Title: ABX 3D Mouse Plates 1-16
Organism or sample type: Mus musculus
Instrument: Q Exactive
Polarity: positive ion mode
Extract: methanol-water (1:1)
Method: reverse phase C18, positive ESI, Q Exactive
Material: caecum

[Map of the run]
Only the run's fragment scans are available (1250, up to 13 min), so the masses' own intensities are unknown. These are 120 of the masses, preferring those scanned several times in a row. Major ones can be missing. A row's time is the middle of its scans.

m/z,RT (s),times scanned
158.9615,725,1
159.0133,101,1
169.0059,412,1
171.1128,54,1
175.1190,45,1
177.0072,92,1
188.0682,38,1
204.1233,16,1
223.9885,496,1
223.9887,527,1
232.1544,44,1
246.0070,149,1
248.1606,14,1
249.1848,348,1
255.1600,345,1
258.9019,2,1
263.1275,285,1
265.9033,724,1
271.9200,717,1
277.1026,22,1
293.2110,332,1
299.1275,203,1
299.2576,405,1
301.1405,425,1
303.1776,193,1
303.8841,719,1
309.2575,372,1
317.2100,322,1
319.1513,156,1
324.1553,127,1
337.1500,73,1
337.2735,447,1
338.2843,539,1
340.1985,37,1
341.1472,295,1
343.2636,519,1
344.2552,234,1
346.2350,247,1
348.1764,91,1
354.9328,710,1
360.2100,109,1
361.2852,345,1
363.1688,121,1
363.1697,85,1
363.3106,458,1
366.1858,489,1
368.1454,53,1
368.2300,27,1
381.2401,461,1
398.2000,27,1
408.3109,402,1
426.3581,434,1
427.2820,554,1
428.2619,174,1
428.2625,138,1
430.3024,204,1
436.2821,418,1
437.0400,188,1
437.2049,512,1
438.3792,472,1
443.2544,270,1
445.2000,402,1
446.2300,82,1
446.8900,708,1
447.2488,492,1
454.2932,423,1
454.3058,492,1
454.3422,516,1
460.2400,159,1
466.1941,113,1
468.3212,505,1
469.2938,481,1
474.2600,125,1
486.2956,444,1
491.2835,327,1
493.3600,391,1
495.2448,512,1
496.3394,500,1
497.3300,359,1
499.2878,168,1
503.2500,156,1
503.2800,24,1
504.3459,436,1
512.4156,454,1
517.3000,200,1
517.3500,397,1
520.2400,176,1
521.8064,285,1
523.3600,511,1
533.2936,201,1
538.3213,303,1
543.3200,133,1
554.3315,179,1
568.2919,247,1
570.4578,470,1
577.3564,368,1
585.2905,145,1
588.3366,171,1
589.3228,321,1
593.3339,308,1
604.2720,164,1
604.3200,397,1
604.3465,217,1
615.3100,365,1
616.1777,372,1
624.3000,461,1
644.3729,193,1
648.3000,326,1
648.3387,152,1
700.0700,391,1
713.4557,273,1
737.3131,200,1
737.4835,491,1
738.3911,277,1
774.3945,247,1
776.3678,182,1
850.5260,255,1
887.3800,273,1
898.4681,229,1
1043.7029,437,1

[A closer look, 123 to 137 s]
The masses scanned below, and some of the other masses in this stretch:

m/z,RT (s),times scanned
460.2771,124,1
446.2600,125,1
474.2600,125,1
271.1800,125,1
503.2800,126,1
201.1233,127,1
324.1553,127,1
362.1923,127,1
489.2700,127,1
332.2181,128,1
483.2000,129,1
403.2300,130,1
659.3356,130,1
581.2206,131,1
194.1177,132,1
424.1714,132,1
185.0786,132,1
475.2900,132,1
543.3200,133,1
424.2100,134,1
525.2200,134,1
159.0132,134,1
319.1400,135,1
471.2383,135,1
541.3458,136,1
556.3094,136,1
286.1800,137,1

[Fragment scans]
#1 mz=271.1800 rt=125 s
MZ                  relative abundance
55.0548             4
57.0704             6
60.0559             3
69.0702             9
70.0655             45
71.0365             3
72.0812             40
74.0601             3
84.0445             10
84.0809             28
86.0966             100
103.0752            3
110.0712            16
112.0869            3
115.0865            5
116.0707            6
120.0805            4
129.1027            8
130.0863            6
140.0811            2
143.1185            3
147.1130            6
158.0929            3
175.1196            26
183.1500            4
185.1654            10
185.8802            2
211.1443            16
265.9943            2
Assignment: Tentative formulas, best first: C17H23N2O+, score 0.14. Small ions: 115.0865 C5H11N2O+, 86.0966 C5H12N+, 84.0809 C5H10N+, 84.0445 C4H6NO+, 72.0812 C4H10N+, 70.0655 C4H8N+, 69.0702 C5H9+, 57.0704 C4H9+.

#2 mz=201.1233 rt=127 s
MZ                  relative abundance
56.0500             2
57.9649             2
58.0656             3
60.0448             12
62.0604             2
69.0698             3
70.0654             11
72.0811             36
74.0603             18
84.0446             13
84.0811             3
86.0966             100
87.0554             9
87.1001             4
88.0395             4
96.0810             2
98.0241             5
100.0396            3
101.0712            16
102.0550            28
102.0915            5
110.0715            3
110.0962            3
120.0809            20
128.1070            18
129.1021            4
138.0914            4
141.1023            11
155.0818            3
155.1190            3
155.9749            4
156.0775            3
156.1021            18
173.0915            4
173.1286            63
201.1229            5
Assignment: Ion formula C9H17N2O3+; adduct and structure open. Likely class: Carboxylic acids and derivatives.
Assigned peaks: 201.1229 C9H17N2O3+ precursor | 173.1286 C8H17N2O2+ | 156.1021 C8H14NO2+ | 141.1023 C7H13N2O+ | 138.0914 C8H12NO+ | 128.1070 C7H14NO+ | 120.0809 C8H10N+ | 102.0915 C5H12NO+ | 102.0550 C4H8NO2+ | 101.0712 C4H9N2O+ | 98.0241 C4H4NO2+ | 88.0395 C3H6NO2+ | 87.0554 C3H7N2O+ | 86.0966 C5H12N+ | 84.0446 C4H6NO+ | 74.0603 C3H8NO+ | 72.0811 C4H10N+ | 70.0654 C4H8N+ | 60.0448 C2H6NO+

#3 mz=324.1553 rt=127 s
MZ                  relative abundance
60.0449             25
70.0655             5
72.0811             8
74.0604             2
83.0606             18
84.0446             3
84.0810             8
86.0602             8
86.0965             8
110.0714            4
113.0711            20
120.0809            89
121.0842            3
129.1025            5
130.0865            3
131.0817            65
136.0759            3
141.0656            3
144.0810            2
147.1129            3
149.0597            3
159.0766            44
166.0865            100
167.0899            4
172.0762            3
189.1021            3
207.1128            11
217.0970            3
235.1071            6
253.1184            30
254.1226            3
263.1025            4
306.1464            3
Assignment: Likely Ala-Ser-Phe, CC(N)C(=O)NC(CO)C(=O)NC(Cc1ccccc1)C(=O)O or a close isomer (C15H21N3O5, [M+H]+). Likely class: Polypeptides.
Assigned peaks: 263.1025 C13H15N2O4+ | 253.1184 C12H17N2O4+ | 235.1071 C12H15N2O3+ | 207.1128 C11H15N2O2+ | 166.0865 C9H12NO2+ | 159.0766 C6H11N2O3+ | 131.0817 C5H11N2O2+ | 120.0809 C8H10N+ | 113.0711 C5H9N2O+ | 86.0965 C5H12N+ | 86.0602 C4H8NO+ | 84.0810 C5H10N+ | 83.0606 C4H7N2+ | 72.0811 C4H10N+ | 70.0655 C4H8N+ | 60.0449 C2H6NO+

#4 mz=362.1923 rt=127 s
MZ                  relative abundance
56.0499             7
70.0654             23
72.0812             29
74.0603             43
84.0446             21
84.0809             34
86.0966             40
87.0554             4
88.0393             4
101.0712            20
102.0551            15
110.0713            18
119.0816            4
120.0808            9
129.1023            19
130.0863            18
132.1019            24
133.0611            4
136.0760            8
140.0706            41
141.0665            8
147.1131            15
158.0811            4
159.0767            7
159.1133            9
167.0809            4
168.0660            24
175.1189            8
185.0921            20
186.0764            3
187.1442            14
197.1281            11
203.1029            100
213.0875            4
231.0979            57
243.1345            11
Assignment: Ion C15H28N3O7+, likely [M+H]+ of C15H27N3O7; structure open. Likely class: Polypeptides.
Structure candidates for C15H27N3O7 [M+H]+, most likely first: Thr-Glu-Leu, CC(C)CC(NC(=O)C(CCC(=O)O)NC(=O)C(N)C(C)O)C(=O)O 0.25 | Thr-Glu-Ile, CCC(C)C(NC(=O)C(CCC(=O)O)NC(=O)C(N)C(C)O)C(=O)O 0.09 | other 0.66
Assigned peaks: 243.1345 C11H19N2O4+ | 231.0979 C9H15N2O5+ | 203.1029 C8H15N2O4+ | 197.1281 C10H17N2O2+ | 187.1442 C9H19N2O2+ | 185.0921 C8H13N2O3+ | 168.0660 C8H10NO3+ | 167.0809 C8H11N2O2+ | 159.1133 C7H15N2O2+ | 159.0767 C6H11N2O3+ | 158.0811 C7H12NO3+ | 147.1131 C6H15N2O2+ | 141.0665 C6H9N2O2+ | 140.0706 C7H10NO2+ | 136.0760 C8H10NO+ | 132.1019 C6H14NO2+ | 130.0863 C6H12NO2+ | 120.0808 C8H10N+ | 119.0816 C4H11N2O2+ | 110.0713 C5H8N3+ | 102.0551 C4H8NO2+ | 101.0712 C4H9N2O+ | 86.0966 C5H12N+ | 84.0809 C5H10N+ | 84.0446 C4H6NO+ | 74.0603 C3H8NO+ | 72.0812 C4H10N+ | 70.0654 C4H8N+ | 56.0499 C3H6N+

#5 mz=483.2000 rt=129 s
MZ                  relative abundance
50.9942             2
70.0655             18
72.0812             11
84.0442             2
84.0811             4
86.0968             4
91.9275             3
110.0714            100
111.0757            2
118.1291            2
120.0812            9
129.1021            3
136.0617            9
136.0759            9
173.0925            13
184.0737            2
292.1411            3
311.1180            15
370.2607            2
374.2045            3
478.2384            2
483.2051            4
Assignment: Ion C20H31N6O6S+, likely [M+H]+ of C20H30N6O6S; structure open. Likely class: Carboxylic acids and derivatives.
Structure candidates for C20H30N6O6S [M+H]+, most likely first: CSCCC(NC(C)=O)C(=O)NC(Cc1cnc[nH]1)C(=O)N1CCCC1C(=O)NCC(=O)O (in silico) 0.23 | other 0.77
Assigned peaks: 483.2051 C20H31N6O6S+ precursor | 311.1180 C13H19N4O3S+ | 173.0925 C7H13N2O3+ | 136.0759 C8H10NO+ | 136.0617 C5H6N5+ | 120.0812 C8H10N+ | 110.0714 C5H8N3+ | 72.0812 C4H10N+ | 70.0655 C4H8N+

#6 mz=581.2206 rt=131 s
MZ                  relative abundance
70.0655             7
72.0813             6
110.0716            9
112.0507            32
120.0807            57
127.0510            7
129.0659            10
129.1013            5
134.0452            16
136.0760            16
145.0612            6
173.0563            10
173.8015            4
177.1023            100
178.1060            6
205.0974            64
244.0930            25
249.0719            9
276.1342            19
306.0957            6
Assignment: Ion formula C24H33N6O11+; adduct and structure open. Likely class: Carboxylic acids and derivatives.
Assigned peaks: 276.1342 C14H18N3O3+ | 249.0719 C8H13N2O7+ | 244.0930 C9H14N3O5+ | 205.0974 C11H13N2O2+ | 177.1023 C10H13N2O+ | 145.0612 C5H9N2O3+ | 136.0760 C8H10NO+ | 134.0452 C4H8NO4+ | 129.0659 C5H9N2O2+ | 127.0510 C5H7N2O2+ | 120.0807 C8H10N+ | 112.0507 C4H6N3O+ | 110.0716 C5H8N3+ | 72.0813 C4H10N+ | 70.0655 C4H8N+

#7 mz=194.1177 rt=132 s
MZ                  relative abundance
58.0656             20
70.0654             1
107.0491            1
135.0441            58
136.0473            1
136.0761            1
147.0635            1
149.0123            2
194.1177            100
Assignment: Ion formula C11H16NO2+; adduct and structure open. Possibly formed in the source.
Assigned peaks: 194.1177 C11H16NO2+ precursor | 135.0441 C8H7O2+ | 58.0656 C3H8N+

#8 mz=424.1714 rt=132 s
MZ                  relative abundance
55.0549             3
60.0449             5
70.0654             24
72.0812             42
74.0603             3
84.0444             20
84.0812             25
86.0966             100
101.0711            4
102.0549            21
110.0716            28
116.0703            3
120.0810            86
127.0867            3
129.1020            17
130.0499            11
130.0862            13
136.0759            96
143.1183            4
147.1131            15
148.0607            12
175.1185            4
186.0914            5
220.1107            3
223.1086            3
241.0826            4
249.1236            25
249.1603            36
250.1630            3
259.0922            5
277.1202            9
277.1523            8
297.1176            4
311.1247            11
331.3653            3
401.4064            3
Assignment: [M+H]+ of C19H25N3O8; a weak lead is Phe-Glu-Glu, NC(Cc1ccccc1)C(=O)NC(CCC(=O)O)C(=O)NC(CCC(=O)O)C(=O)O or something close to it.
Structure candidates for C19H25N3O8 [M+H]+, most likely first: Phe-Glu-Glu, NC(Cc1ccccc1)C(=O)NC(CCC(=O)O)C(=O)NC(CCC(=O)O)C(=O)O 0.39 | Glu-Phe-Glu, NC(CCC(=O)O)C(=O)NC(Cc1ccccc1)C(=O)NC(CCC(=O)O)C(=O)O 0.09 | other 0.52
Assigned peaks: 311.1247 C14H19N2O6+ | 259.0922 C10H15N2O6+ | 249.1603 C14H21N2O2+ | 249.1236 C13H17N2O3+ | 186.0914 C12H12NO+ | 148.0607 C5H10NO4+ | 147.1131 C6H15N2O2+ | 136.0759 C8H10NO+ | 130.0862 C6H12NO2+ | 130.0499 C5H8NO3+ | 120.0810 C8H10N+ | 110.0716 C5H8N3+ | 102.0549 C4H8NO2+ | 101.0711 C4H9N2O+ | 86.0966 C5H12N+ | 84.0812 C5H10N+ | 84.0444 C4H6NO+ | 72.0812 C4H10N+ | 70.0654 C4H8N+ | 60.0449 C2H6NO+

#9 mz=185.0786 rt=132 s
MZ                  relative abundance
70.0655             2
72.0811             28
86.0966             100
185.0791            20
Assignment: Ion formula probably C5H9N6O2+. Possibly formed in the source. Much of the strong signal is not assigned to this ion.

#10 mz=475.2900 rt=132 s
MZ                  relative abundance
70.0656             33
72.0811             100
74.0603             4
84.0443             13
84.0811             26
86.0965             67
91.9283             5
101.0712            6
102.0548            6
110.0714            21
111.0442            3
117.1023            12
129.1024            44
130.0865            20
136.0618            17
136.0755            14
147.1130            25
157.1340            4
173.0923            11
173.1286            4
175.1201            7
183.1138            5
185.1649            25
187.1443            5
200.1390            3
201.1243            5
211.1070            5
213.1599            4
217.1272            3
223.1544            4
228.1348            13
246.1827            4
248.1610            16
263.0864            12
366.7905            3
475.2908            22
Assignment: Small ions: 173.0923 C7H13N2O3+, 147.1130 C6H15N2O2+, 136.0755 C8H10NO+, 136.0618 C5H6N5+, 130.0865 C6H12NO2+, 117.1023 C5H13N2O+, 110.0714 C5H8N3+, 102.0548 C4H8NO2+, 101.0712 C4H9N2O+, 86.0965 C5H12N+, 84.0811 C5H10N+, 84.0443 C4H6NO+, 72.0811 C4H10N+, 70.0656 C4H8N+.

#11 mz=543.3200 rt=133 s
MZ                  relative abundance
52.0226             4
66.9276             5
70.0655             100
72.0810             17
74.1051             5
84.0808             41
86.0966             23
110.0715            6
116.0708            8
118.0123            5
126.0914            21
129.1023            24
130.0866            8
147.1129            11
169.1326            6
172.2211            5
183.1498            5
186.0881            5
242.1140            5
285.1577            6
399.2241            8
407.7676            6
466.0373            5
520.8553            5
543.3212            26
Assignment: Small ions: 147.1129 C6H15N2O2+, 130.0866 C6H12NO2+, 126.0914 C7H12NO+, 116.0708 C5H10NO2+, 110.0715 C5H8N3+, 86.0966 C5H12N+, 84.0808 C5H10N+, 72.0810 C4H10N+, 70.0655 C4H8N+.

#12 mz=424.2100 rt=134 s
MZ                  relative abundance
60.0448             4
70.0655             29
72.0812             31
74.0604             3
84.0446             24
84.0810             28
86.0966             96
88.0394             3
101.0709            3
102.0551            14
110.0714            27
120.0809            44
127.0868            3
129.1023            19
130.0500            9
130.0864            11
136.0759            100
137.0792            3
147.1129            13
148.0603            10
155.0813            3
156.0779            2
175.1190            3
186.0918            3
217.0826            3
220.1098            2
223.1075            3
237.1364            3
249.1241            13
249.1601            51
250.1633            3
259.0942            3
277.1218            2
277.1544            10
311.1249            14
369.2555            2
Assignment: Small ions: 147.1129 C6H15N2O2+, 136.0759 C8H10NO+, 130.0864 C6H12NO2+, 130.0500 C5H8NO3+, 120.0809 C8H10N+, 110.0714 C5H8N3+, 102.0551 C4H8NO2+, 86.0966 C5H12N+, 84.0810 C5H10N+, 84.0446 C4H6NO+, 72.0812 C4H10N+, 70.0655 C4H8N+.

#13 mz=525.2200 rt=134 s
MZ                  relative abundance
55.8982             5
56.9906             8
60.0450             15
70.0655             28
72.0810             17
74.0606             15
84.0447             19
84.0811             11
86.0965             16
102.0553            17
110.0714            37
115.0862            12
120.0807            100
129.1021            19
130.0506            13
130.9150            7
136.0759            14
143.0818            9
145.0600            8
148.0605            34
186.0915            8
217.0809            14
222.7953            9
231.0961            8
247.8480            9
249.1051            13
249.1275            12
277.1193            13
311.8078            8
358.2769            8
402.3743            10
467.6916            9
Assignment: Ion C23H33N4O10+, likely [M+H]+ of C23H32N4O10; structure open. A better scan would help confirm this.
Structure candidates for C23H32N4O10 [M+H]+, most likely first: CC(C)C(NC(=O)C(CC(=O)O)NC(=O)C(N)Cc1ccc(O)cc1)C(=O)NC(CCC(=O)O)C(=O)O (in silico) 0.12 | other 0.88
Assigned peaks: 277.1193 C14H17N2O4+ | 249.1275 C18H17O+ | 186.0915 C12H12NO+ | 148.0605 C5H10NO4+ | 145.0600 C5H9N2O3+ | 143.0818 C6H11N2O2+ | 136.0759 C8H10NO+ | 130.0506 C5H8NO3+ | 120.0807 C8H10N+ | 115.0862 C5H11N2O+ | 110.0714 C5H8N3+ | 102.0553 C4H8NO2+ | 86.0965 C5H12N+ | 84.0811 C5H10N+ | 84.0447 C4H6NO+ | 74.0606 C3H8NO+ | 72.0810 C4H10N+ | 70.0655 C4H8N+ | 60.0450 C2H6NO+

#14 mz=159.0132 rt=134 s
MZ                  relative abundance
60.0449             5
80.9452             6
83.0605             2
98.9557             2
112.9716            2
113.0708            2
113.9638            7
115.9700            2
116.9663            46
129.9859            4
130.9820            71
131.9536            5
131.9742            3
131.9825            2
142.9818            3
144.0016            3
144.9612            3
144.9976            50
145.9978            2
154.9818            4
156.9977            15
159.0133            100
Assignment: Likely inorganic or metal-containing ion.

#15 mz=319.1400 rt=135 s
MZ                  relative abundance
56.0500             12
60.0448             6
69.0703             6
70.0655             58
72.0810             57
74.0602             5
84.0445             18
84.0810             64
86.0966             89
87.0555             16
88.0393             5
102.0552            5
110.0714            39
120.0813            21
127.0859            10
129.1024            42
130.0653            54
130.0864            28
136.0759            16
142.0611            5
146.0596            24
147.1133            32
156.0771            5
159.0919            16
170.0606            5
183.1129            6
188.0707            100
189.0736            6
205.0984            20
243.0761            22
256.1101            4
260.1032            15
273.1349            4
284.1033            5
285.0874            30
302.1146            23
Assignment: Likely Asn-Trp, NC(=O)CC(N)C(=O)NC(Cc1c[nH]c2ccccc12)C(=O)O or a close isomer (C15H18N4O4, [M+H]+). Likely class: Carboxylic acids and derivatives.
Assigned peaks: 302.1146 C15H16N3O4+ | 284.1033 C15H14N3O3+ | 273.1349 C14H17N4O2+ | 260.1032 C13H14N3O3+ | 243.0761 C13H11N2O3+ | 205.0984 C11H13N2O2+ | 188.0707 C11H10NO2+ | 183.1129 C9H15N2O2+ | 170.0606 C11H8NO+ | 159.0919 C10H11N2+ | 156.0771 C6H10N3O2+ | 146.0596 C9H8NO+ | 142.0611 C5H8N3O2+ | 136.0759 C8H10NO+ | 130.0864 C6H12NO2+ | 130.0653 C9H8N+ | 127.0859 C6H11N2O+ | 120.0813 C8H10N+ | 110.0714 C5H8N3+ | 102.0552 C4H8NO2+ | 88.0393 C3H6NO2+ | 87.0555 C3H7N2O+ | 86.0966 C5H12N+ | 84.0810 C5H10N+ | 84.0445 C4H6NO+ | 74.0602 C3H8NO+ | 72.0810 C4H10N+ | 70.0655 C4H8N+ | 69.0703 C5H9+ | 60.0448 C2H6NO+ | 56.0500 C3H6N+

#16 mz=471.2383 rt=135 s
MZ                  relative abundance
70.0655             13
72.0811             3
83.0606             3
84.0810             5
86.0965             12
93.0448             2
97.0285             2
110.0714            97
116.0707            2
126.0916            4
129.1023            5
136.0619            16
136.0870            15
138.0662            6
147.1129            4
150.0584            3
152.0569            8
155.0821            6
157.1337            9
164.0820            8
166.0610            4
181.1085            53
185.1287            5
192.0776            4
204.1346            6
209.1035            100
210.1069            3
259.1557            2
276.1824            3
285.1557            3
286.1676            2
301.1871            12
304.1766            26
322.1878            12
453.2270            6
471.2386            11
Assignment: Ion C20H35N6O5S+, likely [M+H]+ of C20H34N6O5S; structure open. Likely class: Polypeptides.
Structure candidates for C20H34N6O5S [M+H]+, most likely first: CSCCC(NC(=O)C(CC(C)C)NC(=O)C(C)NC(=O)C(N)Cc1cnc[nH]1)C(=O)O (in silico) 0.10 | CCC(C)C(NC(=O)C(C)NC(=O)C(N)Cc1cnc[nH]1)C(=O)NC(CCSC)C(=O)O (in silico) 0.05 | other 0.85
Assigned peaks: 471.2386 C20H35N6O5S+ precursor | 453.2270 C20H33N6O4S+ | 322.1878 C15H24N5O3+ | 304.1766 C15H22N5O2+ | 301.1871 C13H25N4O4+ | 209.1035 C9H13N4O2+ | 204.1346 C8H18N3O3+ | 185.1287 C9H17N2O2+ | 181.1085 C8H13N4O+ | 164.0820 C8H10N3O+ | 157.1337 C8H17N2O+ | 155.0821 C7H11N2O2+ | 152.0569 C5H6N5O+ | 138.0662 C6H8N3O+ | 136.0870 C7H10N3+ | 136.0619 C5H6N5+ | 126.0916 C7H12NO+ | 110.0714 C5H8N3+ | 86.0965 C5H12N+ | 84.0810 C5H10N+ | 70.0655 C4H8N+

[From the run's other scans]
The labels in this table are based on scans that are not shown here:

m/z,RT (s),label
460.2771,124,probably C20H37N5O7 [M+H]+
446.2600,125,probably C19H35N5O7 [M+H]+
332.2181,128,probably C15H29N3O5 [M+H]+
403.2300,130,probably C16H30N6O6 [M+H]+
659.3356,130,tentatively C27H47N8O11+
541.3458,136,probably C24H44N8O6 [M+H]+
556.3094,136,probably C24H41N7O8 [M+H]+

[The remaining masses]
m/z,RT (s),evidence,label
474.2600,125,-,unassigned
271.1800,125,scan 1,unassigned
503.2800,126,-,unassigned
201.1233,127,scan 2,C9H17N2O3+
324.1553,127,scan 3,"likely Ala-Ser-Phe or an isomer, C15H21N3O5 [M+H]+"
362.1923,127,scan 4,probably C15H27N3O7 [M+H]+
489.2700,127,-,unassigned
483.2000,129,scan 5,probably C20H30N6O6S [M+H]+
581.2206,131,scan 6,C24H33N6O11+
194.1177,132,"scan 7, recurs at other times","C11H16NO2+ (perhaps background, or a peak's tail)"
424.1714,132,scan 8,"tentatively Phe-Glu-Glu or an isomer, C19H25N3O8 [M+H]+"
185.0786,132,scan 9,tentatively C5H9N6O2+ (the spectrum may be mixed)
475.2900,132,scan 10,unassigned
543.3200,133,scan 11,unassigned
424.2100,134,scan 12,unassigned
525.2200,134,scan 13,probably C23H32N4O10 [M+H]+
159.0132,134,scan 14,probably an inorganic or metal-containing ion
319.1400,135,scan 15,"likely Asn-Trp or an isomer, C15H18N4O4 [M+H]+"
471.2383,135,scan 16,probably C20H34N6O5S [M+H]+
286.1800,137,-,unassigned